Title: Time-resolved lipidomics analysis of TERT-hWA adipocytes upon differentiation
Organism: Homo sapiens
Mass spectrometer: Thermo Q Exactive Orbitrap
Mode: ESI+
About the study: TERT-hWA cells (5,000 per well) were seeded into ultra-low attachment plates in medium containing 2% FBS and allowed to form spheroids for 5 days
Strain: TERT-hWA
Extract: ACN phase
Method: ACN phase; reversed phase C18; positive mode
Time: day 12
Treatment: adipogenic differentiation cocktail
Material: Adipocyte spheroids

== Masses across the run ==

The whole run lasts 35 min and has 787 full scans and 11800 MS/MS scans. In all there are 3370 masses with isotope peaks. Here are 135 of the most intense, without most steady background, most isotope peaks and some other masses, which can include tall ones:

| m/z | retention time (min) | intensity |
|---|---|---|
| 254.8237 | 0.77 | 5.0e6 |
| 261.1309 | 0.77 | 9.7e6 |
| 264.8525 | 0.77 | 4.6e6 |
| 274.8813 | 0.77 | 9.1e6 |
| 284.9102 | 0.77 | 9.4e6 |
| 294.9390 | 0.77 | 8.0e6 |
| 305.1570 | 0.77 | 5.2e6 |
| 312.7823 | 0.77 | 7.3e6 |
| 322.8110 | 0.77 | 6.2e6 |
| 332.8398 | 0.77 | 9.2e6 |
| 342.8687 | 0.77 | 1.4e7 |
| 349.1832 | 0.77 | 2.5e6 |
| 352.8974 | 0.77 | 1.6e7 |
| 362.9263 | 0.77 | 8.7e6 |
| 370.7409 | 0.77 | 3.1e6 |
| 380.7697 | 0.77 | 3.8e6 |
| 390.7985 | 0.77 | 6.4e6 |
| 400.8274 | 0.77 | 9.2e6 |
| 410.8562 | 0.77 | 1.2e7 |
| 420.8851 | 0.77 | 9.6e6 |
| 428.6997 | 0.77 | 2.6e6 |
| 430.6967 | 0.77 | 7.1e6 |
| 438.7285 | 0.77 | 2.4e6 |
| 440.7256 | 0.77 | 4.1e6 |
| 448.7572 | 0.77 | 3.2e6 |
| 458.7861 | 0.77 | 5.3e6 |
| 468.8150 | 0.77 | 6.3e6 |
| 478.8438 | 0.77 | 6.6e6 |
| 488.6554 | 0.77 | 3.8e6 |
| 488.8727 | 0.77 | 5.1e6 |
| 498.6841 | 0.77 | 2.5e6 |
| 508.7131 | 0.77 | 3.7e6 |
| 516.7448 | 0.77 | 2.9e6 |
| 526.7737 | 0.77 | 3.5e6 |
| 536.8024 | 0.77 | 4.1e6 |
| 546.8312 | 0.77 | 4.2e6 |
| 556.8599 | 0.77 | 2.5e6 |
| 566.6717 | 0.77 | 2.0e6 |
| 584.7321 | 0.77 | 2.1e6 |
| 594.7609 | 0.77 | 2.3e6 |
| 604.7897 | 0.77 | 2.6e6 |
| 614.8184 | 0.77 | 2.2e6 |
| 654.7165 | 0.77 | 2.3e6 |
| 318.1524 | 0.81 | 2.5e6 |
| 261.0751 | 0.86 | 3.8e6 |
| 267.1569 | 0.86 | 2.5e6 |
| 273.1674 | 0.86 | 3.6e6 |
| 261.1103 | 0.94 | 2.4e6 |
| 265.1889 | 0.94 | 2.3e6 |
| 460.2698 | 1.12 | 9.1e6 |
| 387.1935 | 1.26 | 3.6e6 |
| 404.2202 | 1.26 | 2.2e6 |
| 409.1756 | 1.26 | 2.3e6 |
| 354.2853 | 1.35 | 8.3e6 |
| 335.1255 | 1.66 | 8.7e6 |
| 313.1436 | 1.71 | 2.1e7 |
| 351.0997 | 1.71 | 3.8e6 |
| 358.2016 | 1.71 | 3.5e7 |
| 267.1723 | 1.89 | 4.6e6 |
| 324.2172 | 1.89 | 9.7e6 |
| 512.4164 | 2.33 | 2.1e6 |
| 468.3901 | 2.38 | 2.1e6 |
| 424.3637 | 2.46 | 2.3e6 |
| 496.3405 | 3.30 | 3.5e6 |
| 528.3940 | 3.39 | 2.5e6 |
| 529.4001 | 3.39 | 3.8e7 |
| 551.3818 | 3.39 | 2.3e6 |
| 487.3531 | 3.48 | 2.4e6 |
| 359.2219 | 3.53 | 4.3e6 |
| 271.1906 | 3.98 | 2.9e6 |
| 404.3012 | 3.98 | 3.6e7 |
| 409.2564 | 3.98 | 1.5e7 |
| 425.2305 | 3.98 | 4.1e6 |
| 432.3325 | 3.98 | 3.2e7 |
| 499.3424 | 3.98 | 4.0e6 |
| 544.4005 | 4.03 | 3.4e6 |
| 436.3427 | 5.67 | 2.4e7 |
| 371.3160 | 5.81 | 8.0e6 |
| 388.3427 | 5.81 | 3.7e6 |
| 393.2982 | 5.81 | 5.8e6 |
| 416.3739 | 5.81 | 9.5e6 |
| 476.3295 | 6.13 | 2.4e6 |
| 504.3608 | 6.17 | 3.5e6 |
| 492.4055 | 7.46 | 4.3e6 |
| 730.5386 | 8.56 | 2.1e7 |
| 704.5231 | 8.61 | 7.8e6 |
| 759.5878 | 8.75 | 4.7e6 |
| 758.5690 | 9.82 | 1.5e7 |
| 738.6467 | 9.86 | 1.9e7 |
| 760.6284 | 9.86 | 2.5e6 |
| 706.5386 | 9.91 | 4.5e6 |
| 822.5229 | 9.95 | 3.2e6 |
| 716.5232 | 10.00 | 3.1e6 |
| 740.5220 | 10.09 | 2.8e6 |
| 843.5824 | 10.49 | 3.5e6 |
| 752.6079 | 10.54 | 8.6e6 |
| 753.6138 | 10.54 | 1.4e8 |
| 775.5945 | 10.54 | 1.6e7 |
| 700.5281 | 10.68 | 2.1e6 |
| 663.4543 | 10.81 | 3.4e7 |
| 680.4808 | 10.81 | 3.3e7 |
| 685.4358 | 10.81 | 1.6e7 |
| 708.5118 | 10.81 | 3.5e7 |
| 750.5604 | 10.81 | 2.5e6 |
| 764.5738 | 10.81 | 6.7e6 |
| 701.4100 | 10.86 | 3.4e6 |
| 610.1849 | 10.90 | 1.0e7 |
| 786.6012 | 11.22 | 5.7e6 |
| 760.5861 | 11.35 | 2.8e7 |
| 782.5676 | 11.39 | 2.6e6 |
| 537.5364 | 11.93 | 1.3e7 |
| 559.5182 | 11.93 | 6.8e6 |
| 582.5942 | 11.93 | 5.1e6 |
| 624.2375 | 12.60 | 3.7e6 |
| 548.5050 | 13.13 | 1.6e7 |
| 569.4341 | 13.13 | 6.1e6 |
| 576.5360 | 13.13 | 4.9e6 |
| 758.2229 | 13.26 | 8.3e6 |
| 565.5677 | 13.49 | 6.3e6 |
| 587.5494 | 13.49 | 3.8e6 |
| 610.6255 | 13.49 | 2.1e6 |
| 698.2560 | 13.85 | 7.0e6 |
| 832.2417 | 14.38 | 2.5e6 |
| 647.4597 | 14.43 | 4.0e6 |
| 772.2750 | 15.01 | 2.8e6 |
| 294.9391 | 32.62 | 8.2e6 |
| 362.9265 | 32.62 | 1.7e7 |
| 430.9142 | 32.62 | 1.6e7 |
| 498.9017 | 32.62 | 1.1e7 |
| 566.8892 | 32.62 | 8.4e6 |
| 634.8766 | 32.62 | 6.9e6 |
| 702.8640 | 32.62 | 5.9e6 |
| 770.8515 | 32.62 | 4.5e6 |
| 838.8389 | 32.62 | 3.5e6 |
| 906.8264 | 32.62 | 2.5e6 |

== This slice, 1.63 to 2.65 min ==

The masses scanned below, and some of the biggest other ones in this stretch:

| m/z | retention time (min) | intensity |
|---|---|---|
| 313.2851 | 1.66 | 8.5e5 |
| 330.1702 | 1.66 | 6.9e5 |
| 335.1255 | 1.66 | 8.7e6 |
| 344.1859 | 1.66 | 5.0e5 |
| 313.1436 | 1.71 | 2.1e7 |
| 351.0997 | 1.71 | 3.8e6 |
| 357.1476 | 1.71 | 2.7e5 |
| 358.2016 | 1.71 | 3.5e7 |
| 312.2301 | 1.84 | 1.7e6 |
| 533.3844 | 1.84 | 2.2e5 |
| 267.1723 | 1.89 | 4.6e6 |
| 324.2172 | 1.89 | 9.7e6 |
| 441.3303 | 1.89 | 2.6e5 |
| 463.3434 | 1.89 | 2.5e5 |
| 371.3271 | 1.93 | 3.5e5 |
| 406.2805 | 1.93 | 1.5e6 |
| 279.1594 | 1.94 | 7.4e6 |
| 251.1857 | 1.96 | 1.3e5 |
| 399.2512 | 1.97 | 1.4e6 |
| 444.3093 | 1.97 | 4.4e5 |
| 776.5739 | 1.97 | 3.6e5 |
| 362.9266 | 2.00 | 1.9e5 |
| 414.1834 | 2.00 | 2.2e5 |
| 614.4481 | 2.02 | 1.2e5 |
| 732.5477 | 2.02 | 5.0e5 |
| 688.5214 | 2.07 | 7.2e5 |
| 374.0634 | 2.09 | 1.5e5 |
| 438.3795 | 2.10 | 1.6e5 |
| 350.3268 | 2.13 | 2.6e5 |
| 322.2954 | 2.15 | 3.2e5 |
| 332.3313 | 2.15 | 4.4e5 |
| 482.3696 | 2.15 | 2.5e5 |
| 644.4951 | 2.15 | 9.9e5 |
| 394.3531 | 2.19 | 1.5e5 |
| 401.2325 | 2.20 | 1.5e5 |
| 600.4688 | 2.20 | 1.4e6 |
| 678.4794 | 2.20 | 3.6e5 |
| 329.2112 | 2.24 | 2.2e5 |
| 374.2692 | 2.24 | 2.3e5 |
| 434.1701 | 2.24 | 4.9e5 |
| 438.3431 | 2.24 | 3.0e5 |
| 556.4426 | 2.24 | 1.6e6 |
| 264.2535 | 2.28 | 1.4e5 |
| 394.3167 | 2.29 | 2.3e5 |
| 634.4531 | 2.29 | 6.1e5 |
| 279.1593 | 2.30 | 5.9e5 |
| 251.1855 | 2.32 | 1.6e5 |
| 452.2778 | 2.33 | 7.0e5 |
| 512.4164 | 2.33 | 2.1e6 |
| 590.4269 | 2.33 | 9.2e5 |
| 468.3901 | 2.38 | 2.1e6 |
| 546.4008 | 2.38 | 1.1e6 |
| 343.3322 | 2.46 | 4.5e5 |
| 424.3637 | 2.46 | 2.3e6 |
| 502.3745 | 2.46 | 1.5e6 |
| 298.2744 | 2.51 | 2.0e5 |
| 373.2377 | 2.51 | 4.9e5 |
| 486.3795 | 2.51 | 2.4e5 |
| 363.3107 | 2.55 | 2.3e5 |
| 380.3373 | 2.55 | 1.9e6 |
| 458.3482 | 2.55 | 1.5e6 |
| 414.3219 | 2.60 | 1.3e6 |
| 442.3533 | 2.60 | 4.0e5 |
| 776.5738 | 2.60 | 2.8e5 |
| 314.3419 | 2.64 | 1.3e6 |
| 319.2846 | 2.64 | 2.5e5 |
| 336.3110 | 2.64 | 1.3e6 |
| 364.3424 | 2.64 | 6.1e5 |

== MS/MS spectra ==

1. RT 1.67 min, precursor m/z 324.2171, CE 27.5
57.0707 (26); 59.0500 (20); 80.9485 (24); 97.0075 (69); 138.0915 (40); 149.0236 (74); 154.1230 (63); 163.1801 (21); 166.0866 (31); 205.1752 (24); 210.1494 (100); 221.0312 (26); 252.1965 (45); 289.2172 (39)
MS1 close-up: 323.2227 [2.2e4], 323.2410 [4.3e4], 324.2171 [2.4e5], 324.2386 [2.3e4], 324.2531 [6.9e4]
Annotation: Ion formula C18H30NO4+; adduct and structure open.
Annotated peaks:
- 252.1965: C15H26NO2+ (C3H4O2 lost)
- 210.1494: C12H20NO2+ (C6H10O2 lost)
- 166.0866: C9H12NO2+ (C9H18O2 lost)
- 154.1230: C9H16NO+ (C9H14O3 lost)
- 149.0236: C8H5O3+
- 138.0915: C8H12NO+ (C10H18O3 lost)
- 59.0500: C3H7O+
- 57.0707: C4H9+
Candidates, with the chance of each:
- Dipentyl phthalate, CCCCCOC(=O)c1ccccc1C(=O)OCCCCC as [M+NH4]+: 23%
- O=C(O)CC1(CNC(=O)OC2C=CCCCCC2)CCCCC1 as [M+H]+ (in silico): 3%
- something else: 74%

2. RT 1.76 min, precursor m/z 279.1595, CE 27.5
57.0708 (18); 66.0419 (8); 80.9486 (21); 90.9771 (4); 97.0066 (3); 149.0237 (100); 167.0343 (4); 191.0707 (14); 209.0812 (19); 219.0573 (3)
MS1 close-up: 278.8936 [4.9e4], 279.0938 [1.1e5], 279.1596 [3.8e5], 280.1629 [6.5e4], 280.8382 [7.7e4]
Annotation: C16H23O4+; most likely C16H22O4 as [M+H]+. No structure assigned. Class: Benzene and substituted derivatives.
Annotated peaks:
- 209.0812: C11H13O4+ (C5H10 lost)
- 191.0707: C11H11O3+ (C5H12O lost)
- 167.0343: C8H7O4+ (C8H16 lost)
- 149.0237: C8H5O3+ (C8H18O lost)
- 57.0708: C4H9+
Candidates for C16H22O4 [M+H]+, with the chance of each:
- 2-O-pentan-2-yl 1-O-propyl benzene-1,2-dicarboxylate, CCCOC(=O)c1ccccc1C(=O)OC(C)CCC: 5%
- Dibutyl phthalate, CCCCOC(=O)c1ccccc1C(=O)OCCCC: 4%
- Diisobutyl phthalate, CC(C)COC(=O)c1ccccc1C(=O)OCC(C)C: 3%
- something else: 88%

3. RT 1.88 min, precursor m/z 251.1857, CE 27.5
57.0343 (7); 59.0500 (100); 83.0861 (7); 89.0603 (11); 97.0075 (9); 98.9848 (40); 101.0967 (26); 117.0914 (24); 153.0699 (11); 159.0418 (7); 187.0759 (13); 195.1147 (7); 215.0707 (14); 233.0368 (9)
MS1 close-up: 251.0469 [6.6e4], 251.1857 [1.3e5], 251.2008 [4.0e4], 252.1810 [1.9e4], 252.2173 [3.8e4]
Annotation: C12H27O5+; most likely C12H26O5 as [M+H]+. No structure assigned. Class: Organooxygen compounds.
Annotated peaks:
- 117.0914: C6H13O2+ (C6H14O3 lost)
- 101.0967: C6H13O+ (C6H14O4 lost)
- 89.0603: C4H9O2+ (C8H18O3 lost)
- 83.0861: C6H11+
- 59.0500: C3H7O+ (C9H20O4 lost)
- 57.0343: C3H5O+
Candidates for C12H26O5 [M+H]+, with the chance of each:
- Tetrapropylene glycol, CC(O)COC(C)COC(C)COC(C)CO: 31%
- 1-[2-[2-(2-hydroxypropoxy)propoxy]propoxy]propan-2-ol, CC(O)COCC(C)OCC(C)OCC(C)O: 6%
- 3-[3-[3-(3-hydroxypropoxy)propoxy]propoxy]propan-1-ol, OCCCOCCCOCCCOCCCO: 5%
- CC(O)COC(C)COCC(C)OCC(C)O: 3%
- something else: 55%

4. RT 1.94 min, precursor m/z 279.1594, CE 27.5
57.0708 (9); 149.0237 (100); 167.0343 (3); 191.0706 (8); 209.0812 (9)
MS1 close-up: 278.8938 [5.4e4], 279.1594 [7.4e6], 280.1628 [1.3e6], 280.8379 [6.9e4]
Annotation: C16H23O4+; most likely C16H22O4 as [M+H]+. No structure assigned. Class: Benzene and substituted derivatives.
Annotated peaks:
- 209.0812: C11H13O4+ (C5H10 lost)
- 191.0706: C11H11O3+ (C5H12O lost)
- 149.0237: C8H5O3+ (C8H18O lost)
- 57.0708: C4H9+
Candidates for C16H22O4 [M+H]+, with the chance of each:
- 2-O-pentan-2-yl 1-O-propyl benzene-1,2-dicarboxylate, CCCOC(=O)c1ccccc1C(=O)OC(C)CCC: 6%
- Dibutyl phthalate, CCCCOC(=O)c1ccccc1C(=O)OCCCC: 4%
- Diisobutyl phthalate, CC(C)COC(=O)c1ccccc1C(=O)OCC(C)C: 3%
- something else: 87%

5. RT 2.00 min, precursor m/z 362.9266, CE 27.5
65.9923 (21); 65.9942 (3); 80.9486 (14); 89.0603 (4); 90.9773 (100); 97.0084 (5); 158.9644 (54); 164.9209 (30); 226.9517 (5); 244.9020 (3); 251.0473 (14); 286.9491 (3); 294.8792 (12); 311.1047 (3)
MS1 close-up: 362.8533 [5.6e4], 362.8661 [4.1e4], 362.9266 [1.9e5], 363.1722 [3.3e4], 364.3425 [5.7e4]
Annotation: Reads as salt cluster ion.

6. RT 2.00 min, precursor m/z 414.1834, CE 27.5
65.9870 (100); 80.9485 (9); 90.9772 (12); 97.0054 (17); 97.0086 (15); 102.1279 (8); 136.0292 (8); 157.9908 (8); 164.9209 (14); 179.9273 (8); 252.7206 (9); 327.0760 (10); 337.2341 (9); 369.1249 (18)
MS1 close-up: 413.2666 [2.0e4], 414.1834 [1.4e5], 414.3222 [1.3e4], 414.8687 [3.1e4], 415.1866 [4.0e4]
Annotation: Precursor loses C2H7N to 369.1249. By mass alone: 102.1279 C6H16N+. Formula: undetermined. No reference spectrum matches.

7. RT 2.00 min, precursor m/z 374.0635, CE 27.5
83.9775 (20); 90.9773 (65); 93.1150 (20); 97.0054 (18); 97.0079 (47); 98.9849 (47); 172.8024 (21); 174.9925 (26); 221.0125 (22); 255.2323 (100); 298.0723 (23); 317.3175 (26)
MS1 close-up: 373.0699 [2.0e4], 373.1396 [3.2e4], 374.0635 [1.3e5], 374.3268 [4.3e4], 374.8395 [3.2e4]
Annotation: Reads as inorganic or metal-containing ion. A better scan would help confirm this.

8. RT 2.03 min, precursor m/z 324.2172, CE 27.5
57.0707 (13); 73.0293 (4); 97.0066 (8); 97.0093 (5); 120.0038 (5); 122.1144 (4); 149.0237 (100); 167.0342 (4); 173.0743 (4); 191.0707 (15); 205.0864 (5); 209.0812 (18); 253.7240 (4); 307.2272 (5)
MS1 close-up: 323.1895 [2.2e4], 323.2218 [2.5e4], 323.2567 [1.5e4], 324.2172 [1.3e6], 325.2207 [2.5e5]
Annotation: C18H30NO4+; most likely C18H26O4 as [M+NH4]+. No structure assigned. Class: Benzene and substituted derivatives.
Annotated peaks:
- 209.0812: C11H13O4+ (C7H17N lost)
- 149.0237: C8H5O3+
- 57.0707: C4H9+

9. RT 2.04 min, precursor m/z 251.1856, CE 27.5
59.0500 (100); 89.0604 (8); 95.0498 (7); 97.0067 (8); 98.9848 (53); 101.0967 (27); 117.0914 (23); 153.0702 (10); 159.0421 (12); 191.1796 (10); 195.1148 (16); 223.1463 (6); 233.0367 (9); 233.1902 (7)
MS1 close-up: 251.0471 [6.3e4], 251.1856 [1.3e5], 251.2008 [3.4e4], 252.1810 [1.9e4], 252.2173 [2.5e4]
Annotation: C12H27O5+; most likely C12H26O5 as [M+H]+. No structure assigned.
Annotated peaks:
- 117.0914: C6H13O2+ (C6H14O3 lost)
- 101.0967: C6H13O+ (C6H14O4 lost)
- 95.0498: C6H7O+
- 89.0604: C4H9O2+ (C8H18O3 lost)
- 59.0500: C3H7O+ (C9H20O4 lost)
Candidates for C12H26O5 [M+H]+, with the chance of each:
- Tetrapropylene glycol, CC(O)COC(C)COC(C)COC(C)CO: 31%
- 1-[2-[2-(2-hydroxypropoxy)propoxy]propoxy]propan-2-ol, CC(O)COCC(C)OCC(C)OCC(C)O: 6%
- 3-[3-[3-(3-hydroxypropoxy)propoxy]propoxy]propan-1-ol, OCCCOCCCOCCCOCCCO: 5%
- CC(O)COC(C)COCC(C)OCC(C)O: 3%
- something else: 55%

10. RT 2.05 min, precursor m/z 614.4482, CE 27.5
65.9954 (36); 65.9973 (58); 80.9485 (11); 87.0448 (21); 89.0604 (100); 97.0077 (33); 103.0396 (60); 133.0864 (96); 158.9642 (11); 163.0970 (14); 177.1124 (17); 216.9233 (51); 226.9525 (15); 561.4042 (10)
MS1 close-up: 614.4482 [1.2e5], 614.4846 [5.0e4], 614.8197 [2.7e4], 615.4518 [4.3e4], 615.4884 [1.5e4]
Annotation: Ion formula C30H64NO11+; adduct and structure open. Class: Carboxylic acids and derivatives.
Annotated peaks:
- 177.1124: C8H17O4+
- 163.0970: C7H15O4+
- 133.0864: C6H13O3+
- 103.0396: C4H7O3+
- 89.0604: C4H9O2+
- 87.0448: C4H7O2+

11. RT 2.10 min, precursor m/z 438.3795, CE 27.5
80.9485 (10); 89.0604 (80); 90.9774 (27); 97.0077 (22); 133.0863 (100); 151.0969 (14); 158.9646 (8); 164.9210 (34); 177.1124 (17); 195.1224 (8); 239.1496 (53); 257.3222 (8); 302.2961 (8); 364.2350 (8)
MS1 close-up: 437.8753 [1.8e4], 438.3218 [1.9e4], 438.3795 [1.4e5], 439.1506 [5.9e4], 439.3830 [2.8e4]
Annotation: C23H52NO6+; most likely C23H48O6 as [M+NH4]+. No structure assigned.
Annotated peaks:
- 239.1496: C10H23O6+ (C13H29N lost)
- 195.1224: C8H19O5+
- 151.0969: C6H15O4+
Candidates for C23H48O6 [M+NH4]+, with the chance of each:
- 2-[2-[2-[2-(2-tridecoxyethoxy)ethoxy]ethoxy]ethoxy]ethanol, CCCCCCCCCCCCCOCCOCCOCCOCCOCCO: 31%
- CCCCCCCCCCCC(C)OCCOCCOCCOCCOCCO (in silico): 5%
- something else: 64%

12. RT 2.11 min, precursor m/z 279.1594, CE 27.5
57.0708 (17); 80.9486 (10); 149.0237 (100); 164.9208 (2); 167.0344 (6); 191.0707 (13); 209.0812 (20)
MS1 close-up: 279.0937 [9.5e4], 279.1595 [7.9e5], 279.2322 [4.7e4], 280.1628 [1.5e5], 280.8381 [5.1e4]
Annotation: C16H23O4+; most likely C16H22O4 as [M+H]+. No structure assigned. Class: Benzene and substituted derivatives.
Annotated peaks:
- 209.0812: C11H13O4+ (C5H10 lost)
- 191.0707: C11H11O3+ (C5H12O lost)
- 167.0344: C8H7O4+ (C8H16 lost)
- 149.0237: C8H5O3+ (C8H18O lost)
- 57.0708: C4H9+
Candidates for C16H22O4 [M+H]+, with the chance of each:
- 2-O-pentan-2-yl 1-O-propyl benzene-1,2-dicarboxylate, CCCOC(=O)c1ccccc1C(=O)OC(C)CCC: 6%
- Dibutyl phthalate, CCCCOC(=O)c1ccccc1C(=O)OCCCC: 4%
- Diisobutyl phthalate, CC(C)COC(=O)c1ccccc1C(=O)OCC(C)C: 3%
- something else: 87%

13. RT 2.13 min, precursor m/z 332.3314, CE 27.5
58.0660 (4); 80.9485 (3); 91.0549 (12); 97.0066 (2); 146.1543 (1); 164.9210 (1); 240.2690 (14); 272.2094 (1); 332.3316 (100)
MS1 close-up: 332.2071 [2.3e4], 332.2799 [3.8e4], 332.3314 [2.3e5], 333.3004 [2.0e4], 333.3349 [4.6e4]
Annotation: [M]+ of C23H42N: Benzyl-dimethyl-tetradecylammonium, CCCCCCCCCCCCCC[N+](C)(C)Cc1ccccc1, or an isomer much like it. Class: Benzene and substituted derivatives.
Annotated peaks:
- 332.3316: C23H42N+ precursor
- 240.2690: C16H34N+ (C7H8 lost)
- 91.0549: C7H7+
- 58.0660: C3H8N+

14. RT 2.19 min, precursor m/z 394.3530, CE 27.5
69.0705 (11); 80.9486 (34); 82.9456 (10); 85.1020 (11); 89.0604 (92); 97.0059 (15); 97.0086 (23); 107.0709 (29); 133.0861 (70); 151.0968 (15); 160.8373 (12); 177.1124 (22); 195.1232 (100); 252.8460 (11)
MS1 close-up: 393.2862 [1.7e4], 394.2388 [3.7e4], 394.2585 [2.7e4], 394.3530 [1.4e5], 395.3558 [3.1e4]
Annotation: C21H48NO5+; most likely C21H44O5 as [M+NH4]+. No structure assigned. Class: Organooxygen compounds.
Annotated peaks:
- 195.1232: C8H19O5+ (C13H29N lost)
- 151.0968: C6H15O4+
- 107.0709: C4H11O3+
- 85.1020: C6H13+
- 69.0705: C5H9+

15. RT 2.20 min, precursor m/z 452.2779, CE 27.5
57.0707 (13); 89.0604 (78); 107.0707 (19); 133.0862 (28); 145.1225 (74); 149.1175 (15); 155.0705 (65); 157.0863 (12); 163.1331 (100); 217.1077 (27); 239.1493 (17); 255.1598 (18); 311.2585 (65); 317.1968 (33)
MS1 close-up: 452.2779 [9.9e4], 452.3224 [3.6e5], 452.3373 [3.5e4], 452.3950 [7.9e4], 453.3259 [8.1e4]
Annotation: Ion formula C21H43NO7P+; adduct and structure open. Class: Glycerophospholipids.
Annotated peaks:
- 311.2585: C19H35O3+ (C2H8NO4P lost)
- 255.1598: C14H23O4+
- 163.1331: C8H19O3+
- 157.0863: C8H13O3+
- 155.0705: C8H11O3+
- 149.1175: C7H17O3+
- 145.1225: C8H17O2+
- 133.0862: C6H13O3+
- 107.0707: C4H11O3+
- 89.0604: C4H9O2+
- 57.0707: C4H9+

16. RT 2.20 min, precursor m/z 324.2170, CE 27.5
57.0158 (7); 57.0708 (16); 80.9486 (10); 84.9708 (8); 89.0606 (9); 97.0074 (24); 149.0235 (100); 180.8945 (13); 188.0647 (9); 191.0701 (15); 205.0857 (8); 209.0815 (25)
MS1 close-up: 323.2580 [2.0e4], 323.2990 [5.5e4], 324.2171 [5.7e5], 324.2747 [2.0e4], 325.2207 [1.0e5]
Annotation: C18H30NO4+; most likely C18H26O4 as [M+NH4]+. No structure assigned. Class: Benzene and substituted derivatives.
Annotated peaks:
- 209.0815: C11H13O4+ (C7H17N lost)
- 149.0235: C8H5O3+
- 57.0708: C4H9+

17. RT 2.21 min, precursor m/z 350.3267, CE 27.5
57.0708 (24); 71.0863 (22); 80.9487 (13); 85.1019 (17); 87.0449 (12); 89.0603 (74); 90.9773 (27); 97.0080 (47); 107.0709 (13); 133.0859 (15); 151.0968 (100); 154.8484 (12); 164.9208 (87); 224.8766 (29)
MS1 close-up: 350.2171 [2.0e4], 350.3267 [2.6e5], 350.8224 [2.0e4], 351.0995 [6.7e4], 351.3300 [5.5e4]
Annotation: C19H44NO4+; most likely C19H40O4 as [M+NH4]+. No structure assigned. Class: Organooxygen compounds.
Annotated peaks:
- 151.0968: C6H15O4+ (C13H29N lost)
- 107.0709: C4H11O3+
- 87.0449: C4H7O2+
- 85.1019: C6H13+
- 71.0863: C5H11+
- 57.0708: C4H9+
Candidates for C19H40O4 [M+NH4]+, with the chance of each:
- 2-[2-(2-tridecoxyethoxy)ethoxy]ethanol, CCCCCCCCCCCCCOCCOCCOCCO: 49%
- 2-[2-(2-tridecan-2-yloxyethoxy)ethoxy]ethanol, CCCCCCCCCCCC(C)OCCOCCOCCO: 5%
- something else: 46%

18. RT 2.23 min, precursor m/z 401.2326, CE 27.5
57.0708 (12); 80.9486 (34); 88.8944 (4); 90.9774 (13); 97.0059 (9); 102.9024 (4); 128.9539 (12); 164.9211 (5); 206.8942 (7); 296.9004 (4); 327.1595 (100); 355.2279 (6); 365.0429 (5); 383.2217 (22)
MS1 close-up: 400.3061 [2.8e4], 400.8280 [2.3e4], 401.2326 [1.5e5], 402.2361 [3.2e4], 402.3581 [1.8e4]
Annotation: C24H33O5+; most likely C24H32O5 as [M+H]+. No structure assigned.
Annotated peaks:
- 383.2217: C24H31O4+ (H2O lost)
- 355.2279: C23H31O3+ (CH2O2 lost)
- 327.1595: C20H23O4+ (C4H10O lost)
- 57.0708: C4H9+

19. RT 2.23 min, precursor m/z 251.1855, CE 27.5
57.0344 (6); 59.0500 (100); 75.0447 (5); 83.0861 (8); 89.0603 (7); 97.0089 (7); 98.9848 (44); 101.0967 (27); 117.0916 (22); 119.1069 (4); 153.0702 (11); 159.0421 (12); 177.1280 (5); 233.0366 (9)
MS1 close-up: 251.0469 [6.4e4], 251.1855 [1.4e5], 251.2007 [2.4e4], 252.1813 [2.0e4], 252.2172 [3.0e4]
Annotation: C12H27O5+; most likely C12H26O5 as [M+H]+. No structure assigned.
Annotated peaks:
- 119.1069: C6H15O2+ (C6H12O3 lost)
- 117.0916: C6H13O2+ (C6H14O3 lost)
- 101.0967: C6H13O+ (C6H14O4 lost)
- 89.0603: C4H9O2+ (C8H18O3 lost)
- 83.0861: C6H11+
- 75.0447: C3H7O2+ (C9H20O3 lost)
- 59.0500: C3H7O+ (C9H20O4 lost)
- 57.0344: C3H5O+
Candidates for C12H26O5 [M+H]+, with the chance of each:
- Tetrapropylene glycol, CC(O)COC(C)COC(C)COC(C)CO: 31%
- 1-[2-[2-(2-hydroxypropoxy)propoxy]propoxy]propan-2-ol, CC(O)COCC(C)OCC(C)OCC(C)O: 6%
- 3-[3-[3-(3-hydroxypropoxy)propoxy]propoxy]propan-1-ol, OCCCOCCCOCCCOCCCO: 5%
- CC(O)COC(C)COCC(C)OCC(C)O: 3%
- something else: 55%

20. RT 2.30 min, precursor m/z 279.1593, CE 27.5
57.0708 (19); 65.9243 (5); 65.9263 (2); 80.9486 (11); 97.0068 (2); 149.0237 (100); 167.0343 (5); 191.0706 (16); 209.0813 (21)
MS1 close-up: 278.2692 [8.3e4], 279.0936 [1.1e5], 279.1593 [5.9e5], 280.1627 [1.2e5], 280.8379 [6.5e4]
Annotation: C16H23O4+; most likely C16H22O4 as [M+H]+. No structure assigned. Class: Benzene and substituted derivatives.
Annotated peaks:
- 209.0813: C11H13O4+ (C5H10 lost)
- 191.0706: C11H11O3+ (C5H12O lost)
- 167.0343: C8H7O4+ (C8H16 lost)
- 149.0237: C8H5O3+ (C8H18O lost)
- 57.0708: C4H9+
Candidates for C16H22O4 [M+H]+, with the chance of each:
- 2-O-pentan-2-yl 1-O-propyl benzene-1,2-dicarboxylate, CCCOC(=O)c1ccccc1C(=O)OC(C)CCC: 6%
- Dibutyl phthalate, CCCCOC(=O)c1ccccc1C(=O)OCCCC: 4%
- Diisobutyl phthalate, CC(C)COC(=O)c1ccccc1C(=O)OCC(C)C: 3%
- something else: 87%

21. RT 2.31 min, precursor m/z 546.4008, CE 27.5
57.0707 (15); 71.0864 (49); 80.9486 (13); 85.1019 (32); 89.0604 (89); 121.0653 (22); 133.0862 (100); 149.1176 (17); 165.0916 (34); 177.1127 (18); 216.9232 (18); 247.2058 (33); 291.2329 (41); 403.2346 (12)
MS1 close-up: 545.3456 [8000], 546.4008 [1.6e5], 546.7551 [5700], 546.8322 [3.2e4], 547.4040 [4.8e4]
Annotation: C29H56NO8+; most likely C29H52O8 as [M+NH4]+. No structure assigned. Class: Phenol ethers.
Annotated peaks:
- 403.2346: C20H35O8+ (C9H21N lost)
- 291.2329: C19H31O2+
- 247.2058: C17H27O+
- 165.0916: C10H13O2+
- 149.1176: C7H17O3+
- 121.0653: C8H9O+
- 85.1019: C6H13+
- 71.0864: C5H11+
- 57.0707: C4H9+
Candidates for C29H52O8 [M+NH4]+, with the chance of each:
- CCCCCCCCCc1ccc(OCCOCCOCCOCCOCCOCCOCCO)cc1: 49%
- CCCCCCC(C)(C)c1ccc(OCCOCCOCCOCCOCCOCCOCCO)cc1: 6%
- CCC(C)CCC(CC)c1ccc(OCCOCCOCCOCCOCCOCCOCCO)cc1: 5%
- CC(C)CCCCCCc1ccc(OCCOCCOCCOCCOCCOCCOCCO)cc1: 3%
- something else: 37%

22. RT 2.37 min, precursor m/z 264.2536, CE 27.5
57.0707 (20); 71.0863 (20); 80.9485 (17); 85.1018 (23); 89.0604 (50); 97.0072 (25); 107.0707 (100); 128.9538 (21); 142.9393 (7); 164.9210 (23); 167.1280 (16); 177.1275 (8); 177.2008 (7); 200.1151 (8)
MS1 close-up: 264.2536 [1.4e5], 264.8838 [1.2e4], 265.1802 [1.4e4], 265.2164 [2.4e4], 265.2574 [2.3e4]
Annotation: C14H34NO3+; most likely C14H30O3 as [M+NH4]+. No structure assigned. Class: Organooxygen compounds.
Annotated peaks:
- 107.0707: C4H11O3+ (C10H23N lost)
- 85.1018: C6H13+
- 71.0863: C5H11+
- 57.0707: C4H9+
Candidates for C14H30O3 [M+NH4]+, with the chance of each:
- 2-(2-decoxyethoxy)ethanol, CCCCCCCCCCOCCOCCO: 49%
- 2-[2-(8-methylnonoxy)ethoxy]ethanol, CC(C)CCCCCCCOCCOCCO: 9%
- 2-[2-(7-methylnonoxy)ethoxy]ethanol, CCC(C)CCCCCCOCCOCCO: 5%
- 2-[2-(3-methylnonoxy)ethoxy]ethanol, CCCCCCC(C)CCOCCOCCO: 4%
- something else: 33%

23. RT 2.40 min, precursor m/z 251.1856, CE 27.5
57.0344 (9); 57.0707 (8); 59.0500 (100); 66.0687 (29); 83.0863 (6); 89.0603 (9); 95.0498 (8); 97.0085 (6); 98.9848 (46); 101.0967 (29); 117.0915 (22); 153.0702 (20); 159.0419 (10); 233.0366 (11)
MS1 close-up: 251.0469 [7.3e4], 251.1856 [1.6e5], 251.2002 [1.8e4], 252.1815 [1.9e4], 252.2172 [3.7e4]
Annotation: C12H27O5+; most likely C12H26O5 as [M+H]+. No structure assigned.
Annotated peaks:
- 117.0915: C6H13O2+ (C6H14O3 lost)
- 101.0967: C6H13O+ (C6H14O4 lost)
- 95.0498: C6H7O+
- 89.0603: C4H9O2+ (C8H18O3 lost)
- 83.0863: C6H11+
- 59.0500: C3H7O+ (C9H20O4 lost)
- 57.0707: C4H9+ (C8H18O5 lost)
- 57.0344: C3H5O+
Candidates for C12H26O5 [M+H]+, with the chance of each:
- Tetrapropylene glycol, CC(O)COC(C)COC(C)COC(C)CO: 31%
- 1-[2-[2-(2-hydroxypropoxy)propoxy]propoxy]propan-2-ol, CC(O)COCC(C)OCC(C)OCC(C)O: 6%
- 3-[3-[3-(3-hydroxypropoxy)propoxy]propoxy]propan-1-ol, OCCCOCCCOCCCOCCCO: 5%
- CC(O)COC(C)COCC(C)OCC(C)O: 3%
- something else: 55%

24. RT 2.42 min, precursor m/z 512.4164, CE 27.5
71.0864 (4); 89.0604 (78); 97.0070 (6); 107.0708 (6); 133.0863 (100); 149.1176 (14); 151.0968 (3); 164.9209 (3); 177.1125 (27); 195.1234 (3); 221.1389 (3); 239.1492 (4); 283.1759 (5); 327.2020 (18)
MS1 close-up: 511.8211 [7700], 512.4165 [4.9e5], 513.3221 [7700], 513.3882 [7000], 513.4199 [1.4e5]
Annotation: C26H58NO8+; most likely C26H54O8 as [M+NH4]+. No structure assigned.
Annotated peaks:
- 327.2020: C14H31O8+ (C12H27N lost)
- 283.1759: C12H27O7+
- 239.1492: C10H23O6+
- 177.1125: C8H17O4+
- 149.1176: C7H17O3+
- 133.0863: C6H13O3+
- 107.0708: C4H11O3+
- 89.0604: C4H9O2+
- 71.0864: C5H11+
Candidates for C26H54O8 [M+NH4]+, with the chance of each:
- Dodecylheptaglycol, CCCCCCCCCCCCOCCOCCOCCOCCOCCOCCOCCO: 32%
- CCCCCCCCCCC(C)OCCOCCOCCOCCOCCOCCOCCO (in silico): 4%
- something else: 64%

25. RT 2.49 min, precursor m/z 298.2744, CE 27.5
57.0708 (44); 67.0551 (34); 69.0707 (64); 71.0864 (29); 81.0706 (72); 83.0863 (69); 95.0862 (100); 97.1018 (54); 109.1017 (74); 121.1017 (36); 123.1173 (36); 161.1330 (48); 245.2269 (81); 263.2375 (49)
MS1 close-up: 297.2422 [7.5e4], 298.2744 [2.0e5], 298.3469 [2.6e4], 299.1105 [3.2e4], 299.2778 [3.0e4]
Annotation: Ion formula C18H36NO2+; adduct and structure open.
Annotated peaks:
- 263.2375: C18H31O+ (H2O + NH3 lost)
- 245.2269: C18H29+ (2 H2O + NH3 lost)
- 161.1330: C12H17+
- 123.1173: C9H15+ (C9H21NO2 lost)
- 121.1017: C9H13+
- 109.1017: C8H13+ (C10H23NO2 lost)
- 97.1018: C7H13+
- 95.0862: C7H11+
- 83.0863: C6H11+
- 81.0706: C6H9+
- 71.0864: C5H11+
- 69.0707: C5H9+
- 67.0551: C5H7+
- 57.0708: C4H9+

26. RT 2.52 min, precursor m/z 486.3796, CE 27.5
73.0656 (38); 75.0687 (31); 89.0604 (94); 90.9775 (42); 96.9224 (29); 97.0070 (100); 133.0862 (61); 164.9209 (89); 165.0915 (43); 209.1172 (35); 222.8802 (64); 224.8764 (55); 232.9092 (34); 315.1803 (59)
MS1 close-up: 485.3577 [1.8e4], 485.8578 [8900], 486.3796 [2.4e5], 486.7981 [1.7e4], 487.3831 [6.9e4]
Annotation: Tentative composition C27H52NO6+. A better scan would help confirm this. Some main peaks are unassigned, so the spectrum may be mixed.

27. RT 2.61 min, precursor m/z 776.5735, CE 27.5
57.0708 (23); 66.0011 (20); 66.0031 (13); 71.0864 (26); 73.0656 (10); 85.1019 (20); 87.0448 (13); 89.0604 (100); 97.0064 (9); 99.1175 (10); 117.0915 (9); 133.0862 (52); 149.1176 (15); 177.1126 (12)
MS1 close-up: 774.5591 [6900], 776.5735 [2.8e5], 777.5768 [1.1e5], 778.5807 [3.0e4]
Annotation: C38H82NO14+; most likely C38H78O14 as [M+NH4]+. No structure assigned. Class: Organooxygen compounds.
Annotated peaks:
- 177.1126: C8H17O4+
- 149.1176: C7H17O3+
- 133.0862: C6H13O3+
- 117.0915: C6H13O2+
- 99.1175: C7H15+
- 89.0604: C4H9O2+
- 87.0448: C4H7O2+
- 85.1019: C6H13+
- 73.0656: C4H9O+
- 71.0864: C5H11+
- 57.0708: C4H9+
Candidates for C38H78O14 [M+NH4]+, with the chance of each:
- CCCCCCCCCCCCOCCOCCOCCOCCOCCOCCOCCOCCOCCOCCOCCOCCOCCO: 47%
- something else: 53%

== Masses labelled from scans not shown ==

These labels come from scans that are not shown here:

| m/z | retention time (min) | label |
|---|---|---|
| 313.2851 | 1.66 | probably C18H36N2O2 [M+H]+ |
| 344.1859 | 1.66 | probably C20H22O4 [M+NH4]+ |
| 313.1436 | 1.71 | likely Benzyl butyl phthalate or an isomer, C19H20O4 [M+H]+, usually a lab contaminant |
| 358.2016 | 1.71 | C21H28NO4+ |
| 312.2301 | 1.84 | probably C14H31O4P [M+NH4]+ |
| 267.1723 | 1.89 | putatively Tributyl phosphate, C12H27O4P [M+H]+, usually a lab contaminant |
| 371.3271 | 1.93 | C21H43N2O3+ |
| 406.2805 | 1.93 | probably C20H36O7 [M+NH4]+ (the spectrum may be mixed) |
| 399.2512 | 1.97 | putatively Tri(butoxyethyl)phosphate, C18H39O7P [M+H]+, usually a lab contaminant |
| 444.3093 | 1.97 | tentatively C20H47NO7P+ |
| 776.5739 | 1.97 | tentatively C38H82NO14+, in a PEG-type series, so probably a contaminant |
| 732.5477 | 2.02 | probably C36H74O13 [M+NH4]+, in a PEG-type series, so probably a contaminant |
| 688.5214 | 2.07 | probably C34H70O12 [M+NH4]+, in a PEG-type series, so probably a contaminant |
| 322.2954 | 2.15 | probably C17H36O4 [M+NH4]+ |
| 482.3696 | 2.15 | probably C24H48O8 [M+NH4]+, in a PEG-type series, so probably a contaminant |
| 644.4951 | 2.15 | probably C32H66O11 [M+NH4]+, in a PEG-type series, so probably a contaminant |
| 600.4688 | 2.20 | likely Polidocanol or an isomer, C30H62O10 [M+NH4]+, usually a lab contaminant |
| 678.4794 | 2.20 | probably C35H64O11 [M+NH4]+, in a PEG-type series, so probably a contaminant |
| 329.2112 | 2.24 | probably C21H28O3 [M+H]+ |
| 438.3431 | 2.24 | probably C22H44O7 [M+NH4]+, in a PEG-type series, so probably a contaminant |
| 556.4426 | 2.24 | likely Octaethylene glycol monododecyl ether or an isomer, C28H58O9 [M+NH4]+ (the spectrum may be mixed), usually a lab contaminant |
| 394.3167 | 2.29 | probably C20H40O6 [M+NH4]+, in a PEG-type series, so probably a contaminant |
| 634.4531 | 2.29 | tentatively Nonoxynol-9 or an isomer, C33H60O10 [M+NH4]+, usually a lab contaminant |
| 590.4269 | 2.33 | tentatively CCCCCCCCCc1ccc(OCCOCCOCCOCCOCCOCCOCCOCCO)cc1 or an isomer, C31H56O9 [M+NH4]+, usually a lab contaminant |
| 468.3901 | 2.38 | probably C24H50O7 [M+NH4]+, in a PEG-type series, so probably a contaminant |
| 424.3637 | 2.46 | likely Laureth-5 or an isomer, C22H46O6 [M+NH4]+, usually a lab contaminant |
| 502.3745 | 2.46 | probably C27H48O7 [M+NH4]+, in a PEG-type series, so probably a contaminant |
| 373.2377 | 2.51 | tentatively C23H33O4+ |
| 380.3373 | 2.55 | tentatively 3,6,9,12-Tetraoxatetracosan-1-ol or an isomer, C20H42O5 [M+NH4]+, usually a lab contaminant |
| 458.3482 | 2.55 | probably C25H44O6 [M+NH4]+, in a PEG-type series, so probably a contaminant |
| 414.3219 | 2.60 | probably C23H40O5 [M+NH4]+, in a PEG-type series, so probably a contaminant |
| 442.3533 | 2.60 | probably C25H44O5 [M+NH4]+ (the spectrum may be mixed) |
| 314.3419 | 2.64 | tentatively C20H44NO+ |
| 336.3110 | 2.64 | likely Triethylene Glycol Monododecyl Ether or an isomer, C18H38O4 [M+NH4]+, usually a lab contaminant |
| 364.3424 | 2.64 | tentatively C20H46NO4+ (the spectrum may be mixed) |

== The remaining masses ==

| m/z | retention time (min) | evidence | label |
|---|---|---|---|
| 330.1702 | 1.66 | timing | probably [M+NH4]+ of the molecule that gives 313.1436 (likely Benzyl butyl phthalate or an isomer), usually a lab contaminant |
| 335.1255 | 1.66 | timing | probably [M+Na]+ of the molecule that gives 313.1436 (likely Benzyl butyl phthalate or an isomer), usually a lab contaminant |
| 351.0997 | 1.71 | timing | probably [M+K]+ of the molecule that gives 313.1436 (likely Benzyl butyl phthalate or an isomer), usually a lab contaminant |
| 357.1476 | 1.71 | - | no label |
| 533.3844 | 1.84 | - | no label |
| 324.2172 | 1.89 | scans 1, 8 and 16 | probably C18H26O4 [M+NH4]+ |
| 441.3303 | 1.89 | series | likely a PEG-type polymer or detergent, in a series with steps of C2H4O |
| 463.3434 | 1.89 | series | likely a PEG-type polymer or detergent, in a series with steps of C2H4O |
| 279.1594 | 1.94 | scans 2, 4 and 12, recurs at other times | probably C16H22O4 [M+H]+ (perhaps background, or a peak's tail) |
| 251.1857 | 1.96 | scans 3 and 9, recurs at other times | probably C12H26O5 [M+H]+ (perhaps background, or a peak's tail) |
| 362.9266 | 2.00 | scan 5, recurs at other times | probably a salt cluster ion (perhaps background, or a peak's tail) |
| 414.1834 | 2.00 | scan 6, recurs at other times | no label (perhaps background, or a peak's tail) |
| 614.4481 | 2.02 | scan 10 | C30H64NO11+, in a PEG-type series, so probably a contaminant |
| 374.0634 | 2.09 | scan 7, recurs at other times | probably an inorganic or metal-containing ion (perhaps background, or a peak's tail) |
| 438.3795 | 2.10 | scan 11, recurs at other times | probably C23H48O6 [M+NH4]+ (perhaps background, or a peak's tail) |
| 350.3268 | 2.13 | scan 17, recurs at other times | probably C19H40O4 [M+NH4]+ (perhaps background, or a peak's tail) |
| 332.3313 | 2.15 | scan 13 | Benzyl-dimethyl-tetradecylammonium or an isomer, C23H42N [M]+, usually a lab contaminant |
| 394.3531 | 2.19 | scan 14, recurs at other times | probably C21H44O5 [M+NH4]+ (perhaps background, or a peak's tail) |
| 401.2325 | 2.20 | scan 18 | probably C24H32O5 [M+H]+ |
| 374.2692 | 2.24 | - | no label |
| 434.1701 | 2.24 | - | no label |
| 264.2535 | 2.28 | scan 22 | probably C14H30O3 [M+NH4]+ |
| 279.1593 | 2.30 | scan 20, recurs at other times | probably C16H22O4 [M+H]+ (perhaps background, or a peak's tail) |
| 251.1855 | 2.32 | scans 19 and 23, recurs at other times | probably C12H26O5 [M+H]+ (perhaps background, or a peak's tail) |
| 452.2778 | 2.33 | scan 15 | C21H43NO7P+ |
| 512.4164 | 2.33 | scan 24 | probably C26H54O8 [M+NH4]+, in a PEG-type series, so probably a contaminant |
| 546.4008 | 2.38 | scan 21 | probably C29H52O8 [M+NH4]+, in a PEG-type series, so probably a contaminant |
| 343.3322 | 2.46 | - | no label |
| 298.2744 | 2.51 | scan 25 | C18H36NO2+ |
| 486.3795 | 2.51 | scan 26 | tentatively C27H52NO6+ (the spectrum may be mixed) |
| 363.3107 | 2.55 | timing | probably [M+H]+ of the molecule that gives 380.3373 (tentatively 3,6,9,12-Tetraoxatetracosan-1-ol or an isomer), usually a lab contaminant |
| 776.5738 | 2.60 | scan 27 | probably C38H78O14 [M+NH4]+, in a PEG-type series, so probably a contaminant |
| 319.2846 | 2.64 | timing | probably [M+H]+ of the molecule that gives 336.3110 (likely Triethylene Glycol Monododecyl Ether or an isomer), usually a lab contaminant |

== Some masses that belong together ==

- At 1.71 min, 4 masses probably come from one molecule, likely Benzyl butyl phthalate or an isomer (C19H20O4), usually a lab contaminant: 313.1436 [M+H]+, 335.1255 [M+Na]+, 330.1702 [M+NH4]+ and 351.0997 [M+K]+.
- At 2.55 min, 2 masses probably come from one molecule, tentatively 3,6,9,12-Tetraoxatetracosan-1-ol or an isomer (C20H42O5), usually a lab contaminant: 380.3373 [M+NH4]+ and 363.3107 [M+H]+.
- At 2.64 min, 2 masses probably come from one molecule, likely Triethylene Glycol Monododecyl Ether or an isomer (C18H38O4), usually a lab contaminant: 336.3110 [M+NH4]+ and 319.2846 [M+H]+.